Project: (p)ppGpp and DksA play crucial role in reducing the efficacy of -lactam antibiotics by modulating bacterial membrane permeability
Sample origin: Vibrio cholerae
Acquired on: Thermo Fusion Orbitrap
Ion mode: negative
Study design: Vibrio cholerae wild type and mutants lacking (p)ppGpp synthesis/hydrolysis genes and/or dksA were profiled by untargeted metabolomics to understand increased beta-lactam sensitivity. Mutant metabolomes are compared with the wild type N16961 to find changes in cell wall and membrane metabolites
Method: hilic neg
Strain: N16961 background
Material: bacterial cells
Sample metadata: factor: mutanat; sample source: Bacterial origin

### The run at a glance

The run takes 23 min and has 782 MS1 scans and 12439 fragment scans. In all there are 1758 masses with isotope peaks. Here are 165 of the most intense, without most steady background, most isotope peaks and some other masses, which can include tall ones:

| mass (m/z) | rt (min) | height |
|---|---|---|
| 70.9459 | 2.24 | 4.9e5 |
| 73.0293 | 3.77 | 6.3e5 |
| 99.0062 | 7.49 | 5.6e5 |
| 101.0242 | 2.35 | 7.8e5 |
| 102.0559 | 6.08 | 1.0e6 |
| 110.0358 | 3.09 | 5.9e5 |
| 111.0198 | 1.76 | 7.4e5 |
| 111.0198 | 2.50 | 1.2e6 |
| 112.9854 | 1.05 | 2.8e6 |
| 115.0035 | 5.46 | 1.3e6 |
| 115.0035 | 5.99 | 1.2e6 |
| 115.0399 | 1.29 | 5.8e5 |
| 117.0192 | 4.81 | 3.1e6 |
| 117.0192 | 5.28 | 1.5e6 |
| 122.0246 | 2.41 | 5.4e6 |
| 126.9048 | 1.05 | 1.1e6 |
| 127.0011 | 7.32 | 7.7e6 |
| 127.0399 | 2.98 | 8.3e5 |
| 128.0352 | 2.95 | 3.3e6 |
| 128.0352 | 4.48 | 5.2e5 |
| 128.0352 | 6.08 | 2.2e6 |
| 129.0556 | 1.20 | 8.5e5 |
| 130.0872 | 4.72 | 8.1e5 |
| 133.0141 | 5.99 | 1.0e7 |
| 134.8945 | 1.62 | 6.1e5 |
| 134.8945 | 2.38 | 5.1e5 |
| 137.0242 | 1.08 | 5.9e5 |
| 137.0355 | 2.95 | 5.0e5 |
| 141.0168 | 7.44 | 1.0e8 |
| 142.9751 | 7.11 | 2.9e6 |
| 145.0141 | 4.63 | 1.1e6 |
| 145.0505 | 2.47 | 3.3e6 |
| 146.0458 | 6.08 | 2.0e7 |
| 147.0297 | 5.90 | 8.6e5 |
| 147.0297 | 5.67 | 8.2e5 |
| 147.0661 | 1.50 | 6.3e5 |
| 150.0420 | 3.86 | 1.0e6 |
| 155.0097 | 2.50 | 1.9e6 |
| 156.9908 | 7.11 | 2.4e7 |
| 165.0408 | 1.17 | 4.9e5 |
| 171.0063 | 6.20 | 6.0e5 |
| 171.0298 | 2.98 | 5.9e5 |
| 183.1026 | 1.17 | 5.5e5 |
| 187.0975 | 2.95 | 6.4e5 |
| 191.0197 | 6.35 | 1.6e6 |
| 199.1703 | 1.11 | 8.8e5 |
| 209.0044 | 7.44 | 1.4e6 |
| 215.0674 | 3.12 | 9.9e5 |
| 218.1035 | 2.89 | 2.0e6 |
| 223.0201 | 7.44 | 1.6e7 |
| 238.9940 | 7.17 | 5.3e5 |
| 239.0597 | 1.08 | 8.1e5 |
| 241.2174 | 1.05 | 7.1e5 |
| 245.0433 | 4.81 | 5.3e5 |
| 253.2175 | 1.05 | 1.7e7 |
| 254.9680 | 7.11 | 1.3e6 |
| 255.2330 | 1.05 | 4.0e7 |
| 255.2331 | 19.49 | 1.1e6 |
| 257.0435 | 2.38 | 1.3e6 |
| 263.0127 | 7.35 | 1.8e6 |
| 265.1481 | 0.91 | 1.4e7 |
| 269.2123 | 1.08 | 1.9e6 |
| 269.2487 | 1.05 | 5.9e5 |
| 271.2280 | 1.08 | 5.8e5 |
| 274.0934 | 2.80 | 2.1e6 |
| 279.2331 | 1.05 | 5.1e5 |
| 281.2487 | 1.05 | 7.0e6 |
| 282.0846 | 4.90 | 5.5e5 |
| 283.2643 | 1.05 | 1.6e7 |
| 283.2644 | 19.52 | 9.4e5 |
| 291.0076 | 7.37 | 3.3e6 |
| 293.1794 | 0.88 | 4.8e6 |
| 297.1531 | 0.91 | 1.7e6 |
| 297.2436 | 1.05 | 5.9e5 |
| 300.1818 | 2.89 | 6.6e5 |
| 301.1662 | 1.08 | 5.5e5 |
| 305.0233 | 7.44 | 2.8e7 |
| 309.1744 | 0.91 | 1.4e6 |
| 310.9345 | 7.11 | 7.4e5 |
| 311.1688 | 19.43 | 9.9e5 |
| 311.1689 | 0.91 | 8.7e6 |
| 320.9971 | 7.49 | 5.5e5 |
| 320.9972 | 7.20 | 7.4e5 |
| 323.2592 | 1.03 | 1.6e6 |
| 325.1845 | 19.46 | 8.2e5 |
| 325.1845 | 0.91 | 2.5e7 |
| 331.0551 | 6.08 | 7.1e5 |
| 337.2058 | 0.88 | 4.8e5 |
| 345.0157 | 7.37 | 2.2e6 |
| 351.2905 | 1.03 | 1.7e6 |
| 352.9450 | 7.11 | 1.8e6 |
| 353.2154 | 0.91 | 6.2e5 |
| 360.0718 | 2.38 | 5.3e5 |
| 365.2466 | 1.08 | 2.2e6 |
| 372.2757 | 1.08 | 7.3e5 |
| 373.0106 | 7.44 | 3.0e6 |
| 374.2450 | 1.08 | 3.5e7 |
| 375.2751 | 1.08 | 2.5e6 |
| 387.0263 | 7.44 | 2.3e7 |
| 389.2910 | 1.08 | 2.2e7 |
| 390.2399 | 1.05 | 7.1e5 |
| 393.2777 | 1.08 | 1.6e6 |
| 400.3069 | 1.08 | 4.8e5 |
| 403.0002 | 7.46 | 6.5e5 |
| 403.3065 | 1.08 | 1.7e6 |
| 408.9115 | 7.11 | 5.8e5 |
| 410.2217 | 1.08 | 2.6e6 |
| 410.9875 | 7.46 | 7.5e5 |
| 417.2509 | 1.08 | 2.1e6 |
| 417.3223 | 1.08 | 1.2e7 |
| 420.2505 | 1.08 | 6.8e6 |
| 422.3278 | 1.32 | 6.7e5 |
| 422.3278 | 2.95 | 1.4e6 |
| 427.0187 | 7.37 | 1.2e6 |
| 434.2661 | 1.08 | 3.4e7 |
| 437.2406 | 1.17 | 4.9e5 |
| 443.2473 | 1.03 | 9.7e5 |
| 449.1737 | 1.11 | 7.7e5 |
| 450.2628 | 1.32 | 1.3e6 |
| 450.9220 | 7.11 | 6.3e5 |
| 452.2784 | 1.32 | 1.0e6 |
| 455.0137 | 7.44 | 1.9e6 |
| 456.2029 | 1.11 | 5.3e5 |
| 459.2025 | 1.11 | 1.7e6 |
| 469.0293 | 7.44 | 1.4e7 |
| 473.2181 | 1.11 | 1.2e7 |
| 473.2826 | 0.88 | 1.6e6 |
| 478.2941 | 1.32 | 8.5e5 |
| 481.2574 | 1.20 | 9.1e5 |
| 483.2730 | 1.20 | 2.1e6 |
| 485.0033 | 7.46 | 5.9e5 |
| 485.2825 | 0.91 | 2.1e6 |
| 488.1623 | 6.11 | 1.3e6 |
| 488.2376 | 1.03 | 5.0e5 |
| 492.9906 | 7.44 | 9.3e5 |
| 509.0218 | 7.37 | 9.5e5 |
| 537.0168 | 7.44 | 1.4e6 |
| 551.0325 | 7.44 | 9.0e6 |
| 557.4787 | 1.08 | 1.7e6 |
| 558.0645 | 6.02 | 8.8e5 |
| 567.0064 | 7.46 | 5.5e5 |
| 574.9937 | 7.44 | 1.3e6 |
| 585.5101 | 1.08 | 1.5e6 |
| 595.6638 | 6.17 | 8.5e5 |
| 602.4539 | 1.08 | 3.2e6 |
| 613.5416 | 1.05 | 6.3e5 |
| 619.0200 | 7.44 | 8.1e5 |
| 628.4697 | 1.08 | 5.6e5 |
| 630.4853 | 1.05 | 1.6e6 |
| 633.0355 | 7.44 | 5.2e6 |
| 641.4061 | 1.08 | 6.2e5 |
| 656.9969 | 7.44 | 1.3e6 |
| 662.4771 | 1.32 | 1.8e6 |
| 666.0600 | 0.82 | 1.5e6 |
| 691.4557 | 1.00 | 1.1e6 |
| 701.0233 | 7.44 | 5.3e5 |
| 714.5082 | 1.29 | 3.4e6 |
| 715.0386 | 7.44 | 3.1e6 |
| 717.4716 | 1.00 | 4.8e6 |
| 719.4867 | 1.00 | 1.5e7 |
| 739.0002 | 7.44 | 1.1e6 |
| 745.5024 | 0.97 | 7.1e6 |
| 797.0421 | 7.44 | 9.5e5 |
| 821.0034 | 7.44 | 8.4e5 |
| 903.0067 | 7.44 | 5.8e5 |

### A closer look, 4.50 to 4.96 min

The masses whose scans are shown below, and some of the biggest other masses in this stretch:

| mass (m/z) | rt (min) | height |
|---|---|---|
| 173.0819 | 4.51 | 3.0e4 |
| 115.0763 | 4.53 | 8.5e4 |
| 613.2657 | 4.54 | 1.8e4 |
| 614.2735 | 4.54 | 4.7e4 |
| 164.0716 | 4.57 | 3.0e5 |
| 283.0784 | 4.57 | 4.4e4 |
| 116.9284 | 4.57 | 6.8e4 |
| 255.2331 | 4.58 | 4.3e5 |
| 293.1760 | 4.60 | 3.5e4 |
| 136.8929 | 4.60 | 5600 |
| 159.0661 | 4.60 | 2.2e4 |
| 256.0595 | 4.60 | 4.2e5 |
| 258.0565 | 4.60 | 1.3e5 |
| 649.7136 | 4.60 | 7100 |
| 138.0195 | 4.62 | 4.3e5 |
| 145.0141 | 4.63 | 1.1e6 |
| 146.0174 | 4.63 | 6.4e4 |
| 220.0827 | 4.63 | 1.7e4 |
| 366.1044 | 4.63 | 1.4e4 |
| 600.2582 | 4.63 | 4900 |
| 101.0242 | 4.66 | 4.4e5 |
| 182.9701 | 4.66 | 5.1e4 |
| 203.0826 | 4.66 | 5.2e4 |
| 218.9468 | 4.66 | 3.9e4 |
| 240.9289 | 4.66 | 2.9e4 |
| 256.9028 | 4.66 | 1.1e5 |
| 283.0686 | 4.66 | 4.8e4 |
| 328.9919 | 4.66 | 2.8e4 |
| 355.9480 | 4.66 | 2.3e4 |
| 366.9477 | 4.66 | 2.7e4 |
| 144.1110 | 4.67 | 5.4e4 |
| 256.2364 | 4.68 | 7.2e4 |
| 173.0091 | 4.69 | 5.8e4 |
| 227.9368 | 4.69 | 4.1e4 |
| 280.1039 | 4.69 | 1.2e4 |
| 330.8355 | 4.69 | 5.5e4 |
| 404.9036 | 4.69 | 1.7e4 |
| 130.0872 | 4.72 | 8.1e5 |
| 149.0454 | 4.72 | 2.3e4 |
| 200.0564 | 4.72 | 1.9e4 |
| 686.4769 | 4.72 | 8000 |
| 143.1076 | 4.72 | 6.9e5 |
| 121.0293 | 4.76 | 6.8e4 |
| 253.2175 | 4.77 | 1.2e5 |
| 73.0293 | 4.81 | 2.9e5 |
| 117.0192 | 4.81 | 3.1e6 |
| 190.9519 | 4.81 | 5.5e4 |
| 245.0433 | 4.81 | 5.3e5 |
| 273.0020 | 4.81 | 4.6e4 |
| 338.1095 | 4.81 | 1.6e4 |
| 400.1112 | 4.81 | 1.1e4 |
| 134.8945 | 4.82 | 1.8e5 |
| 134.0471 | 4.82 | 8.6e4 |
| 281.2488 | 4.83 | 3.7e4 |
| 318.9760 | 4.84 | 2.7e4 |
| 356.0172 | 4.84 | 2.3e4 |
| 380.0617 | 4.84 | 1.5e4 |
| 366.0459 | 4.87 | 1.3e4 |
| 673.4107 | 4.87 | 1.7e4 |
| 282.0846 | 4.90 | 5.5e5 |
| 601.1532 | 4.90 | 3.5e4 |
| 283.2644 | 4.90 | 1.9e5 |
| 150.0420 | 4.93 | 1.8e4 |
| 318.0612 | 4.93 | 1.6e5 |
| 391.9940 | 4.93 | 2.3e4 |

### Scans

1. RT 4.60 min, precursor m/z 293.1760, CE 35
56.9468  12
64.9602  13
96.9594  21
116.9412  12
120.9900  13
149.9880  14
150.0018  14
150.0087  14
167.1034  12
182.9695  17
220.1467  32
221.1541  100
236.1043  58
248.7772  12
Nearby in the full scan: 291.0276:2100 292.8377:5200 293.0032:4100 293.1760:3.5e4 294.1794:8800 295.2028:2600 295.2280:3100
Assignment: Composition C17H25O4-; not identified further. A better scan would help confirm this. Much of the strong signal is not assigned to this ion.

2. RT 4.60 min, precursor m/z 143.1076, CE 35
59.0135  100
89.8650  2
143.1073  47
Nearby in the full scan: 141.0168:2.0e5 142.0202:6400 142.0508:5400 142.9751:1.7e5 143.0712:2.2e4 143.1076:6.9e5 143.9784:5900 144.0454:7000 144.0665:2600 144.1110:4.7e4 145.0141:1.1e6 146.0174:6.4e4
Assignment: Ion C8H15O2-, likely [M-H]- of C8H16O2; structure open. (p = 0.95).
Structure candidates for C8H16O2 [M-H]-, most likely first:
  0.25 Hexyl acetate, CCCCCCOC(C)=O
  0.75 other

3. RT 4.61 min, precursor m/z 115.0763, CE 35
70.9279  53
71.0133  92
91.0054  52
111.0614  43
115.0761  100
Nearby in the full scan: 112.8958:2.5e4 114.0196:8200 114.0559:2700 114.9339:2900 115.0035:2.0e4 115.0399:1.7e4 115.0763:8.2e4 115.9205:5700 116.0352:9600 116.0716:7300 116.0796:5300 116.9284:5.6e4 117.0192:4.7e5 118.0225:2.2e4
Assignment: Composition C6H11O2-; not identified further. A better scan would help confirm this.

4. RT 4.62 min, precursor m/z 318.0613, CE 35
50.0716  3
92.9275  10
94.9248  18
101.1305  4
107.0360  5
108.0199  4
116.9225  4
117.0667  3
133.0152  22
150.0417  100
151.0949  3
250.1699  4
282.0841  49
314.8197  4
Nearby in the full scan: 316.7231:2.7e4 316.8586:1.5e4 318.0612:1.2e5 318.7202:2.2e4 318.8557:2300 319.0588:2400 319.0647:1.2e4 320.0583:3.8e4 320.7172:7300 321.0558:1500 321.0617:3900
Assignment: Neutral losses: HCl to 282.0841. Likely Guanosine, Nc1nc2c(ncn2C2OC(CO)C(O)C2O)c(=O)[nH]1 (C10H13N5O5, [M+Cl]-). (p = 0.85). Class: Purine nucleosides.
Structure candidates for C10H13N5O5 [M+Cl]-, most likely first:
  0.85 Guanosine, Nc1nc2c(ncn2C2OC(CO)C(O)C2O)c(=O)[nH]1
  0.15 other

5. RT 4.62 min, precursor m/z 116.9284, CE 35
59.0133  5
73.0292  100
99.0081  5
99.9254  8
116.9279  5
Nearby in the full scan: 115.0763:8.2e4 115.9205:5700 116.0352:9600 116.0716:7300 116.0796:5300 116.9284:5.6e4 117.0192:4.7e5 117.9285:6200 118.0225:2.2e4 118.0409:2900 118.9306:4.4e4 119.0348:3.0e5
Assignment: Unassigned. The spectrum may be mixed.

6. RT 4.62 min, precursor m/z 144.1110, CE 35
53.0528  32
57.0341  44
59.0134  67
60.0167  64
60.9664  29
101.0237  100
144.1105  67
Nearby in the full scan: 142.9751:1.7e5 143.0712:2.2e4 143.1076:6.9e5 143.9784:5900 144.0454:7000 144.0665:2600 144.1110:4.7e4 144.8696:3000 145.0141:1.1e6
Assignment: Composition C8H15O2-; not identified further. What was isolated is the M+1 isotope of that ion.

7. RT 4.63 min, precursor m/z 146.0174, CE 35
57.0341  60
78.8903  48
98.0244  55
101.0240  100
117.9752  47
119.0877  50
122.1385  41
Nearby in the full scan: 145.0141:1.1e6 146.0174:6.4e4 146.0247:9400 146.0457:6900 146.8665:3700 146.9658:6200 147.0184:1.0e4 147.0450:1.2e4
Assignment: Ion formula probably C5H5O5-. What was isolated is the M+1 isotope of that ion.

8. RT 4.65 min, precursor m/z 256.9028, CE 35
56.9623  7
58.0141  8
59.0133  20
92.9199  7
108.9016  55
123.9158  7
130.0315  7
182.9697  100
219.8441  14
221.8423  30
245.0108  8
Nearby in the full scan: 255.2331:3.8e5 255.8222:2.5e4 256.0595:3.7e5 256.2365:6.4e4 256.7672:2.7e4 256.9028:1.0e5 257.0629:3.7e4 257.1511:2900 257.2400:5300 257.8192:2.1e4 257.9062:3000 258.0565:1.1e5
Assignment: Reads as inorganic or metal-containing ion. (p = 0.80) The spectrum may be mixed.

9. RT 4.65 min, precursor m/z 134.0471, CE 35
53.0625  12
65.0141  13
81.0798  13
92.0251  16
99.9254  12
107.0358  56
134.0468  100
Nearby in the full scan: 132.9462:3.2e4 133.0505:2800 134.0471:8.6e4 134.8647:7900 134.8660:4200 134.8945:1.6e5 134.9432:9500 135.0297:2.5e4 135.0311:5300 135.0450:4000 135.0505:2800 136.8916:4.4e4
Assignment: Neutral losses: HCN to 107.0358. Assigned ions: 107.0358 C4H3N4-, 92.0251 C4H2N3-, 65.0141 C3HN2-. Likely Adenine, Nc1nc[nH]c2ncnc1-2 (C5H5N5, [M-H]-). (p = 0.73).
Structure candidates for C5H5N5 [M-H]-, most likely first:
  0.73 Adenine, Nc1nc[nH]c2ncnc1-2
  0.27 other

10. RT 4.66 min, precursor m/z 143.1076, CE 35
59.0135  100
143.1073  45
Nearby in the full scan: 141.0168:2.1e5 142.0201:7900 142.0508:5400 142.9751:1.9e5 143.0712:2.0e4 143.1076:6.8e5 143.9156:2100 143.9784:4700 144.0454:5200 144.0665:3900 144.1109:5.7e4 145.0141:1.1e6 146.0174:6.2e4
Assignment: Ion C8H15O2-, likely [M-H]- of C8H16O2; structure open. (p = 0.75).
Structure candidates for C8H16O2 [M-H]-, most likely first:
  0.25 Hexyl acetate, CCCCCCOC(C)=O
  0.75 other

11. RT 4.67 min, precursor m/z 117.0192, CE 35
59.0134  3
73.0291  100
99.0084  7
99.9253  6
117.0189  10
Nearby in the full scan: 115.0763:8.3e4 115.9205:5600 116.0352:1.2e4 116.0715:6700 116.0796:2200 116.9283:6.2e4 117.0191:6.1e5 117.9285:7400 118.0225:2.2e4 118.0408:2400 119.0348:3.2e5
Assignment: Neutral losses: CO2 to 73.0291. Assigned ions: 99.0084 C4H3O3-, 73.0291 C3H5O2-. Likely Succinic acid, O=C(O)CCC(=O)O (C4H6O4, [M-H]-). (p = 0.72).
Structure candidates for C4H6O4 [M-H]-, most likely first:
  0.72 Succinic acid, O=C(O)CCC(=O)O
  0.28 other

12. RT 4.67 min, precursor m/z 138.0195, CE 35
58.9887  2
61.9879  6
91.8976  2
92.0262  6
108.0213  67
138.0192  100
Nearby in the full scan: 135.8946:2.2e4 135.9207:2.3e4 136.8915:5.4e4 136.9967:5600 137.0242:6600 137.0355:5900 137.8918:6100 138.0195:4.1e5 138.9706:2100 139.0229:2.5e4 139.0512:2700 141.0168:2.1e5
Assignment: Ion C6H4NO3-, likely [M-H]- of C6H5NO3; structure open.

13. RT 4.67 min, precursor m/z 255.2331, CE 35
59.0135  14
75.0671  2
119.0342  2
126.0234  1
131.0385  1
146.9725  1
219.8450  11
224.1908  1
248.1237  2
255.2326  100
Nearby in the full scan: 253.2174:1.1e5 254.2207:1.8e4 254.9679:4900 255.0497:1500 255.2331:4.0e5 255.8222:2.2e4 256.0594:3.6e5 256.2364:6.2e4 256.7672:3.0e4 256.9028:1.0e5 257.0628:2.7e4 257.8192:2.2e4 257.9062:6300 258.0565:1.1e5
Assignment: Ion C16H31O2-, likely [M-H]- of C16H32O2; structure open.

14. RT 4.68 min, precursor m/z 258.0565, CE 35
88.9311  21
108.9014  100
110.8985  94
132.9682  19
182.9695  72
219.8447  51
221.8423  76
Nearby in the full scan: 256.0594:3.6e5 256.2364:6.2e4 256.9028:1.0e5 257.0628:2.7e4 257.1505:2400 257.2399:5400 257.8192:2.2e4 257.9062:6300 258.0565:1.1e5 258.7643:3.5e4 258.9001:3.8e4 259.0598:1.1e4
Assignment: Reads as inorganic or metal-containing ion. (p = 0.80)

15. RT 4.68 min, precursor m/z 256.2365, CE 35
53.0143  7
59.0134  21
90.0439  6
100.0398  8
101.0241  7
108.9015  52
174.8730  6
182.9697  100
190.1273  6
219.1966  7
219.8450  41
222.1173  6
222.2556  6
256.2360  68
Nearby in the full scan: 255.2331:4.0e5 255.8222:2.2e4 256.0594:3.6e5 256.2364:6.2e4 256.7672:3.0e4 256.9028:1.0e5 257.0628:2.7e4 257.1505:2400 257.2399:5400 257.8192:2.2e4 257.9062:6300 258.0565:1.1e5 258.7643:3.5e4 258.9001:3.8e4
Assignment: Ion formula probably C16H31O2-. What was isolated is the M+1 isotope of that ion. The spectrum may be mixed.

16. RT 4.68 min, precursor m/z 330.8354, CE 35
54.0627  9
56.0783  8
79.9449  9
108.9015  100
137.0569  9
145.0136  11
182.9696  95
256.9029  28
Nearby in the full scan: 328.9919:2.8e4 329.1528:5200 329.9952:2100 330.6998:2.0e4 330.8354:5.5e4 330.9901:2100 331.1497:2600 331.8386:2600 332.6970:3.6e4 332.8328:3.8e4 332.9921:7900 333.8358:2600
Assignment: Reads as inorganic or metal-containing ion. (p = 0.80)

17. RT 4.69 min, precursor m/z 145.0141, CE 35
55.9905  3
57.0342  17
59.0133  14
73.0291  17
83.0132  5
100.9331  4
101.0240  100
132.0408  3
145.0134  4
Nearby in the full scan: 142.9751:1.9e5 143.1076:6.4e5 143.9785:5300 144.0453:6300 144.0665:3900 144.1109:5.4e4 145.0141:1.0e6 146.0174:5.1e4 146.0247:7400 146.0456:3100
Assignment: Neutral losses: CO2 to 101.0240, C3H2O3 to 59.0133. Likely Alpha-ketoglutaric acid, O=C(O)CCC(=O)C(=O)O (C5H6O5, [M-H]-). (p = 0.71).
Structure candidates for C5H6O5 [M-H]-, most likely first:
  0.71 Alpha-ketoglutaric acid, O=C(O)CCC(=O)C(=O)O
  0.29 other

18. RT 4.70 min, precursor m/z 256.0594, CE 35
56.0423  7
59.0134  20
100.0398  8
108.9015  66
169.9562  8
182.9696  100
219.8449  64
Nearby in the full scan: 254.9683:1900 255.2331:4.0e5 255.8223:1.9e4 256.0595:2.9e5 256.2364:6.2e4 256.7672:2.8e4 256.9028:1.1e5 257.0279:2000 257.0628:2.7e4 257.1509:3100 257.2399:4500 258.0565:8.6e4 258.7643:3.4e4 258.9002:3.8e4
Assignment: Reads as inorganic or metal-containing ion. (p = 0.80)

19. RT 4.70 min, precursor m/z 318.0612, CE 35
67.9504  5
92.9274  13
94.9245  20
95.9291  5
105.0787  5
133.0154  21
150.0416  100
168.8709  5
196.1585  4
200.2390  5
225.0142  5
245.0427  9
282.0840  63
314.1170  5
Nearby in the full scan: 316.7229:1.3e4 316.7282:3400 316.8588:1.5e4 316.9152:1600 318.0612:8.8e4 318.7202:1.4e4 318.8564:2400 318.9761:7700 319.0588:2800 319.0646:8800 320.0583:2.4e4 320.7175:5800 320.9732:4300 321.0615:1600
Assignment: Neutral losses: HCl to 282.0840. Assigned ions: 282.0840 C10H12N5O5-, 150.0416 C5H4N5O-. Likely Guanosine, Nc1nc2c(ncn2C2OC(CO)C(O)C2O)c(=O)[nH]1 (C10H13N5O5, [M+Cl]-). (p = 0.84).
Structure candidates for C10H13N5O5 [M+Cl]-, most likely first:
  0.84 Guanosine, Nc1nc2c(ncn2C2OC(CO)C(O)C2O)c(=O)[nH]1
  0.16 other

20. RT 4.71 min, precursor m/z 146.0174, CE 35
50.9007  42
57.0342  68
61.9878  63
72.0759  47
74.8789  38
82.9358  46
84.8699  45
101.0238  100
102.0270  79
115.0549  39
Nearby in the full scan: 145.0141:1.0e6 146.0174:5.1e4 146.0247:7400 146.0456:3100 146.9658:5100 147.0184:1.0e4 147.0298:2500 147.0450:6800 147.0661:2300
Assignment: Neutral losses: CO2 to 102.0270. Ion formula probably C5H5O5-. What was isolated is the M+1 isotope of that ion.

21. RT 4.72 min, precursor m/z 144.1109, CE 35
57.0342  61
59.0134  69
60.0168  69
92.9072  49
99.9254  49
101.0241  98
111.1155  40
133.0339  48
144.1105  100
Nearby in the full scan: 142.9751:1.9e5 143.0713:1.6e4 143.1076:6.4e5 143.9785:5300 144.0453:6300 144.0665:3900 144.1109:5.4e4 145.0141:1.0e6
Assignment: Ion formula probably C8H15O2-. What was isolated is the M+1 isotope of that ion.

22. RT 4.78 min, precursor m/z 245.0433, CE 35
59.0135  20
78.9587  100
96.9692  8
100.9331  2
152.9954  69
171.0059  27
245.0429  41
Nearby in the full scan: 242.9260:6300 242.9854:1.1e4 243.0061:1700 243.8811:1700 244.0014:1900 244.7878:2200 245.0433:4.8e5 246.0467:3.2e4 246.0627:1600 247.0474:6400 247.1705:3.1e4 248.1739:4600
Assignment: Composition C6H14O8P-; not identified further. (p = 1.00)

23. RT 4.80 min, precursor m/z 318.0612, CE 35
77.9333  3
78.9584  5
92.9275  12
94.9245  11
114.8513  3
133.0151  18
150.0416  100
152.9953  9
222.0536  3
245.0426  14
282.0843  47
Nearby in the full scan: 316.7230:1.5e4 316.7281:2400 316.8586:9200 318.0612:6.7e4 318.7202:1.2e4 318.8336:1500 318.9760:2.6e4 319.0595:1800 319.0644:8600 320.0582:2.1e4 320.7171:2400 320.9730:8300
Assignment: Neutral losses: HCl to 282.0843. [M+Cl]- of C10H13N5O5; a weak lead is Guanosine, Nc1nc2c(ncn2C2OC(CO)C(O)C2O)c(=O)[nH]1 or something close to it. (p = 0.62).
Structure candidates for C10H13N5O5 [M+Cl]-, most likely first:
  0.45 Guanosine, Nc1nc2c(ncn2C2OC(CO)C(O)C2O)c(=O)[nH]1
  0.55 other

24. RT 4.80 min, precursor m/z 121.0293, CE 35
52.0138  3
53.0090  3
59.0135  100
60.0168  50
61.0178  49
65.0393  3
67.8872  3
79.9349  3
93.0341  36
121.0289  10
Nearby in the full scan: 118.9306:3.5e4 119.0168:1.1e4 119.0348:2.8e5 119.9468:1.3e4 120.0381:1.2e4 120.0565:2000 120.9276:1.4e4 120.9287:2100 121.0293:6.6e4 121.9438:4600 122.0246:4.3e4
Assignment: Neutral losses: CO to 93.0341. Ion C7H5O2-, likely [M-H]- of C7H6O2; structure open.

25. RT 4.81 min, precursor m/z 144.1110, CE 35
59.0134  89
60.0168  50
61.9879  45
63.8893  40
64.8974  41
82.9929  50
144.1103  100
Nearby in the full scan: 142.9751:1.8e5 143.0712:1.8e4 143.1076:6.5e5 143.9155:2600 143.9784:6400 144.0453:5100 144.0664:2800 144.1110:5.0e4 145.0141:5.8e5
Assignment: Composition C8H15O2-; not identified further. What was isolated is the M+1 isotope of that ion.

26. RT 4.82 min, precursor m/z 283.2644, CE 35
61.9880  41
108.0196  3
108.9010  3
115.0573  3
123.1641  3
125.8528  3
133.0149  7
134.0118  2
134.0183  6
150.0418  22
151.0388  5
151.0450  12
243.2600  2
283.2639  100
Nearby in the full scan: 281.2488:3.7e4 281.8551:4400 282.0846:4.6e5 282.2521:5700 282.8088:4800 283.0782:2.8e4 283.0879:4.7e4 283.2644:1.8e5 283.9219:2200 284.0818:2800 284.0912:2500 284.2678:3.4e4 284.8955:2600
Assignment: Ion formula probably C18H35O2-.

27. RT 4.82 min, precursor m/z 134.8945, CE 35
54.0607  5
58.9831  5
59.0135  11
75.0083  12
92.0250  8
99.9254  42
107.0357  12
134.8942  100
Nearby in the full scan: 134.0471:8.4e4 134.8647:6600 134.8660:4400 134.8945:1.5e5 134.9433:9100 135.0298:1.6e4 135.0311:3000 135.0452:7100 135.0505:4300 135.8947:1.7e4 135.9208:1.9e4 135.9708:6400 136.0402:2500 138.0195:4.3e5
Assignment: Unassigned.

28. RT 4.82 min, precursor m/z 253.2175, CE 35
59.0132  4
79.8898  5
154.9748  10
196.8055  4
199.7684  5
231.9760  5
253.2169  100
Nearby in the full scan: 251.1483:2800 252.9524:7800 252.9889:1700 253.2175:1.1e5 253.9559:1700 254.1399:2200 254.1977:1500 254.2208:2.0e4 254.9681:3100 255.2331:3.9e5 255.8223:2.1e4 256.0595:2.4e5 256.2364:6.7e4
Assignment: Ion formula probably C16H29O2-.

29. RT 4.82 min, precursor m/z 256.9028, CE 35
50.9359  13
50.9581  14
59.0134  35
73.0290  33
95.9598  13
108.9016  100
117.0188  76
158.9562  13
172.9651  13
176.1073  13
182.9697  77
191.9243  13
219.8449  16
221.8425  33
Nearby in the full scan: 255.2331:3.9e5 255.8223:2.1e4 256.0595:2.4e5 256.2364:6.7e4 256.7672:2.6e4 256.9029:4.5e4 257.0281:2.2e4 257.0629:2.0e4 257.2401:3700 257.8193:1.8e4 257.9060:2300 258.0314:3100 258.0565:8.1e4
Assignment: Reads as inorganic or metal-containing ion. A better scan would help confirm this. (p = 0.78) The spectrum may be mixed.

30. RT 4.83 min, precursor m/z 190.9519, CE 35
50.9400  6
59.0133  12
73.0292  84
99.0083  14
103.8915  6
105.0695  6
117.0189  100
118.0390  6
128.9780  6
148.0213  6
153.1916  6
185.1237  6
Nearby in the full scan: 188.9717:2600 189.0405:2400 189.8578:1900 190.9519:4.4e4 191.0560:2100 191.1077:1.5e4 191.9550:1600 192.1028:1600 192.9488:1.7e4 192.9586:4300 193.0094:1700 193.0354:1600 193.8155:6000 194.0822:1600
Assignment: Not annotated.

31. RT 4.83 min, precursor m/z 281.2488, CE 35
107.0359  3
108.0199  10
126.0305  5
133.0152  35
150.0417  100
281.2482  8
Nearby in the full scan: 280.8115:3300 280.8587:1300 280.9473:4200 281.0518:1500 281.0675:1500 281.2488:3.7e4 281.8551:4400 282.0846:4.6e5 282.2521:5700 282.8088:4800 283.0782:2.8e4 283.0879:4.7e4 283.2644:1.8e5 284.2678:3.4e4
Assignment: Ion formula probably C18H33O2-. Much of the strong signal is not assigned to this ion.

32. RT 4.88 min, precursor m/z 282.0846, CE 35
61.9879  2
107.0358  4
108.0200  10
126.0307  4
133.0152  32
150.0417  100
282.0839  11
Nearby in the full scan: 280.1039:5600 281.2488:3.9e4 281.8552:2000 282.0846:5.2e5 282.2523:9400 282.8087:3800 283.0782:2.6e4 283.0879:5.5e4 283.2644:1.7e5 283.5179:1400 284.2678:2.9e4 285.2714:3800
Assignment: This mass peaks at the same time as that of scan 4, and together they fit one molecule, C10H13N5O5, as [M+Cl]- there and [M-H]- here. Neutral losses: C5H8O4 (an anhydropentose) to 150.0417. Level 2: Guanosine | C10H13N5O5 | [M-H]- | Nc1nc(=O)c2ncn(C3OC(CO)C(O)C3O)c2[nH]1

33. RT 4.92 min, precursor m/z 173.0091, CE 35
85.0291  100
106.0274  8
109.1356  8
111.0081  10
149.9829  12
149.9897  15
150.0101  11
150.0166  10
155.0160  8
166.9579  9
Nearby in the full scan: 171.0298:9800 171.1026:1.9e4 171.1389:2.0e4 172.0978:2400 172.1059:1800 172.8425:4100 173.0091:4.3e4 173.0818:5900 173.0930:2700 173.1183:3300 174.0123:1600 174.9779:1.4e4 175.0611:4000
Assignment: Composition C6H5O6-; not identified further. (p = 0.95) Class: Carboxylic acids and derivatives. A better scan would help confirm this.

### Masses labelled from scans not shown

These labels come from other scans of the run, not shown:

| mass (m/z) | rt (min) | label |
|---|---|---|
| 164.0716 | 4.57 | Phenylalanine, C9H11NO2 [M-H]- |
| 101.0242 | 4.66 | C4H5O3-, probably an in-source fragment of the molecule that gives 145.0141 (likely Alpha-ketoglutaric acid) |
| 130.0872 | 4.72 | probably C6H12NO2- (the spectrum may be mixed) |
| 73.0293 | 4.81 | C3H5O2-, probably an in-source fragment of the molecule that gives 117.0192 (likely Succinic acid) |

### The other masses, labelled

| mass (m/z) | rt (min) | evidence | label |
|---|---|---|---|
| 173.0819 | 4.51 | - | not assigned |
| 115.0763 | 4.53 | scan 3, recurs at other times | probably C6H11O2- (perhaps background, or a peak's tail) |
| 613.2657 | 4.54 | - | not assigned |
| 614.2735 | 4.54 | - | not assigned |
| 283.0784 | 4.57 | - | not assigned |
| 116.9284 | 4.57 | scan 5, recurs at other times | not assigned (perhaps background, or a peak's tail) |
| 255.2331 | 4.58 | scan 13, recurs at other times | probably C16H32O2 [M-H]- (perhaps background, or a peak's tail) |
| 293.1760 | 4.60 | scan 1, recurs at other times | probably C17H25O4- (the spectrum may be mixed) (perhaps background, or a peak's tail) |
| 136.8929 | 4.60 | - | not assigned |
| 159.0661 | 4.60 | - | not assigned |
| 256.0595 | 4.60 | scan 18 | probably an inorganic or metal-containing ion |
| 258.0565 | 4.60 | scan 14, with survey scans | probably an isotope peak of 256.0595 |
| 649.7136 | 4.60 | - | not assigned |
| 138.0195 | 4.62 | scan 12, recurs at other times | probably C6H5NO3 [M-H]- (perhaps background, or a peak's tail) |
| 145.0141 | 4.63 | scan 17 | likely Alpha-ketoglutaric acid, C5H6O5 [M-H]- |
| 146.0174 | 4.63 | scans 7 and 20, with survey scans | probably an isotope peak of 145.0141 |
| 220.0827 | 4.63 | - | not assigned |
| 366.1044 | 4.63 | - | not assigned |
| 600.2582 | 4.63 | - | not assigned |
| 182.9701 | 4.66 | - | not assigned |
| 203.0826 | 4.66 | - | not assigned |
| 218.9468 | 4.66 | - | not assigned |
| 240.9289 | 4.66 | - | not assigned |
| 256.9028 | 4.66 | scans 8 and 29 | probably an inorganic or metal-containing ion |
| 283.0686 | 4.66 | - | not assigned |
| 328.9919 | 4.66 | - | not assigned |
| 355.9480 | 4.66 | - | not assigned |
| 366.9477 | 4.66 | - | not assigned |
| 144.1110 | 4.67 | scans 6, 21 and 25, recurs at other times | perhaps an isotope peak of C8H15O2- (perhaps background, or a peak's tail) |
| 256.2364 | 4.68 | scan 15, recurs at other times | perhaps an isotope peak of C16H31O2- (perhaps background, or a peak's tail) |
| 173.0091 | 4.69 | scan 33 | probably C6H5O6- |
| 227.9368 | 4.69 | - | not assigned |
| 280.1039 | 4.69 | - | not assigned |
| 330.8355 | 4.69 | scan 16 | probably an inorganic or metal-containing ion |
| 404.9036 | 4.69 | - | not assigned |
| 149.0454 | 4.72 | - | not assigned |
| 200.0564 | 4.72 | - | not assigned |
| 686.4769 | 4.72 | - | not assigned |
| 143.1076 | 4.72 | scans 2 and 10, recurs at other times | probably C8H16O2 [M-H]- (perhaps background, or a peak's tail) |
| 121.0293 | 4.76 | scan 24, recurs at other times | probably C7H6O2 [M-H]- (perhaps background, or a peak's tail) |
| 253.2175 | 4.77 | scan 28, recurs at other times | tentatively C16H29O2- (perhaps background, or a peak's tail) |
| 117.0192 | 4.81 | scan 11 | likely Succinic acid, C4H6O4 [M-H]- |
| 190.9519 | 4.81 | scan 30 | not assigned |
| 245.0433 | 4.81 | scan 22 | C6H14O8P- |
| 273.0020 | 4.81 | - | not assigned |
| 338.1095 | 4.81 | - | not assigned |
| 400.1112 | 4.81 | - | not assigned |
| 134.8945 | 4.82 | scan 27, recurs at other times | not assigned (perhaps background, or a peak's tail) |
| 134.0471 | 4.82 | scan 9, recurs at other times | likely Adenine, C5H5N5 [M-H]- (perhaps background, or a peak's tail) |
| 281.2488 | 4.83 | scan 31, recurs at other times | tentatively C18H33O2- (the spectrum may be mixed) (perhaps background, or a peak's tail) |
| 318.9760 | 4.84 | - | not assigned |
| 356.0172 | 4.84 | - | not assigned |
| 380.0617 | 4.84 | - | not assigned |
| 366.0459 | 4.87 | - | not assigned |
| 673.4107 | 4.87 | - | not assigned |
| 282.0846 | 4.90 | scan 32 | putatively Guanosine, C10H13N5O5 [M-H]- |
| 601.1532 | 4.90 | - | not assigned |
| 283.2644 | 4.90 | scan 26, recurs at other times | tentatively C18H35O2- (perhaps background, or a peak's tail) |
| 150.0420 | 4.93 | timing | probably an in-source fragment of the molecule that gives 282.0846 (putatively Guanosine) |
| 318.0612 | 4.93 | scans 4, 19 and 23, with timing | probably [M+Cl]- of the molecule that gives 282.0846 (putatively Guanosine) |
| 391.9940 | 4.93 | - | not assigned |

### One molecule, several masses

- At 4.63 min, 2 masses probably come from one molecule, likely Alpha-ketoglutaric acid (C5H6O5): 145.0141 [M-H]- and 101.0242 fragment.
- At 4.81 min, 2 masses probably come from one molecule, likely Succinic acid (C4H6O4): 117.0192 [M-H]- and 73.0293 fragment.
- At 4.90 min, 3 masses probably come from one molecule, putatively Guanosine (C10H13N5O5): 282.0846 [M-H]-, 318.0612 [M+Cl]- and 150.0420 fragment.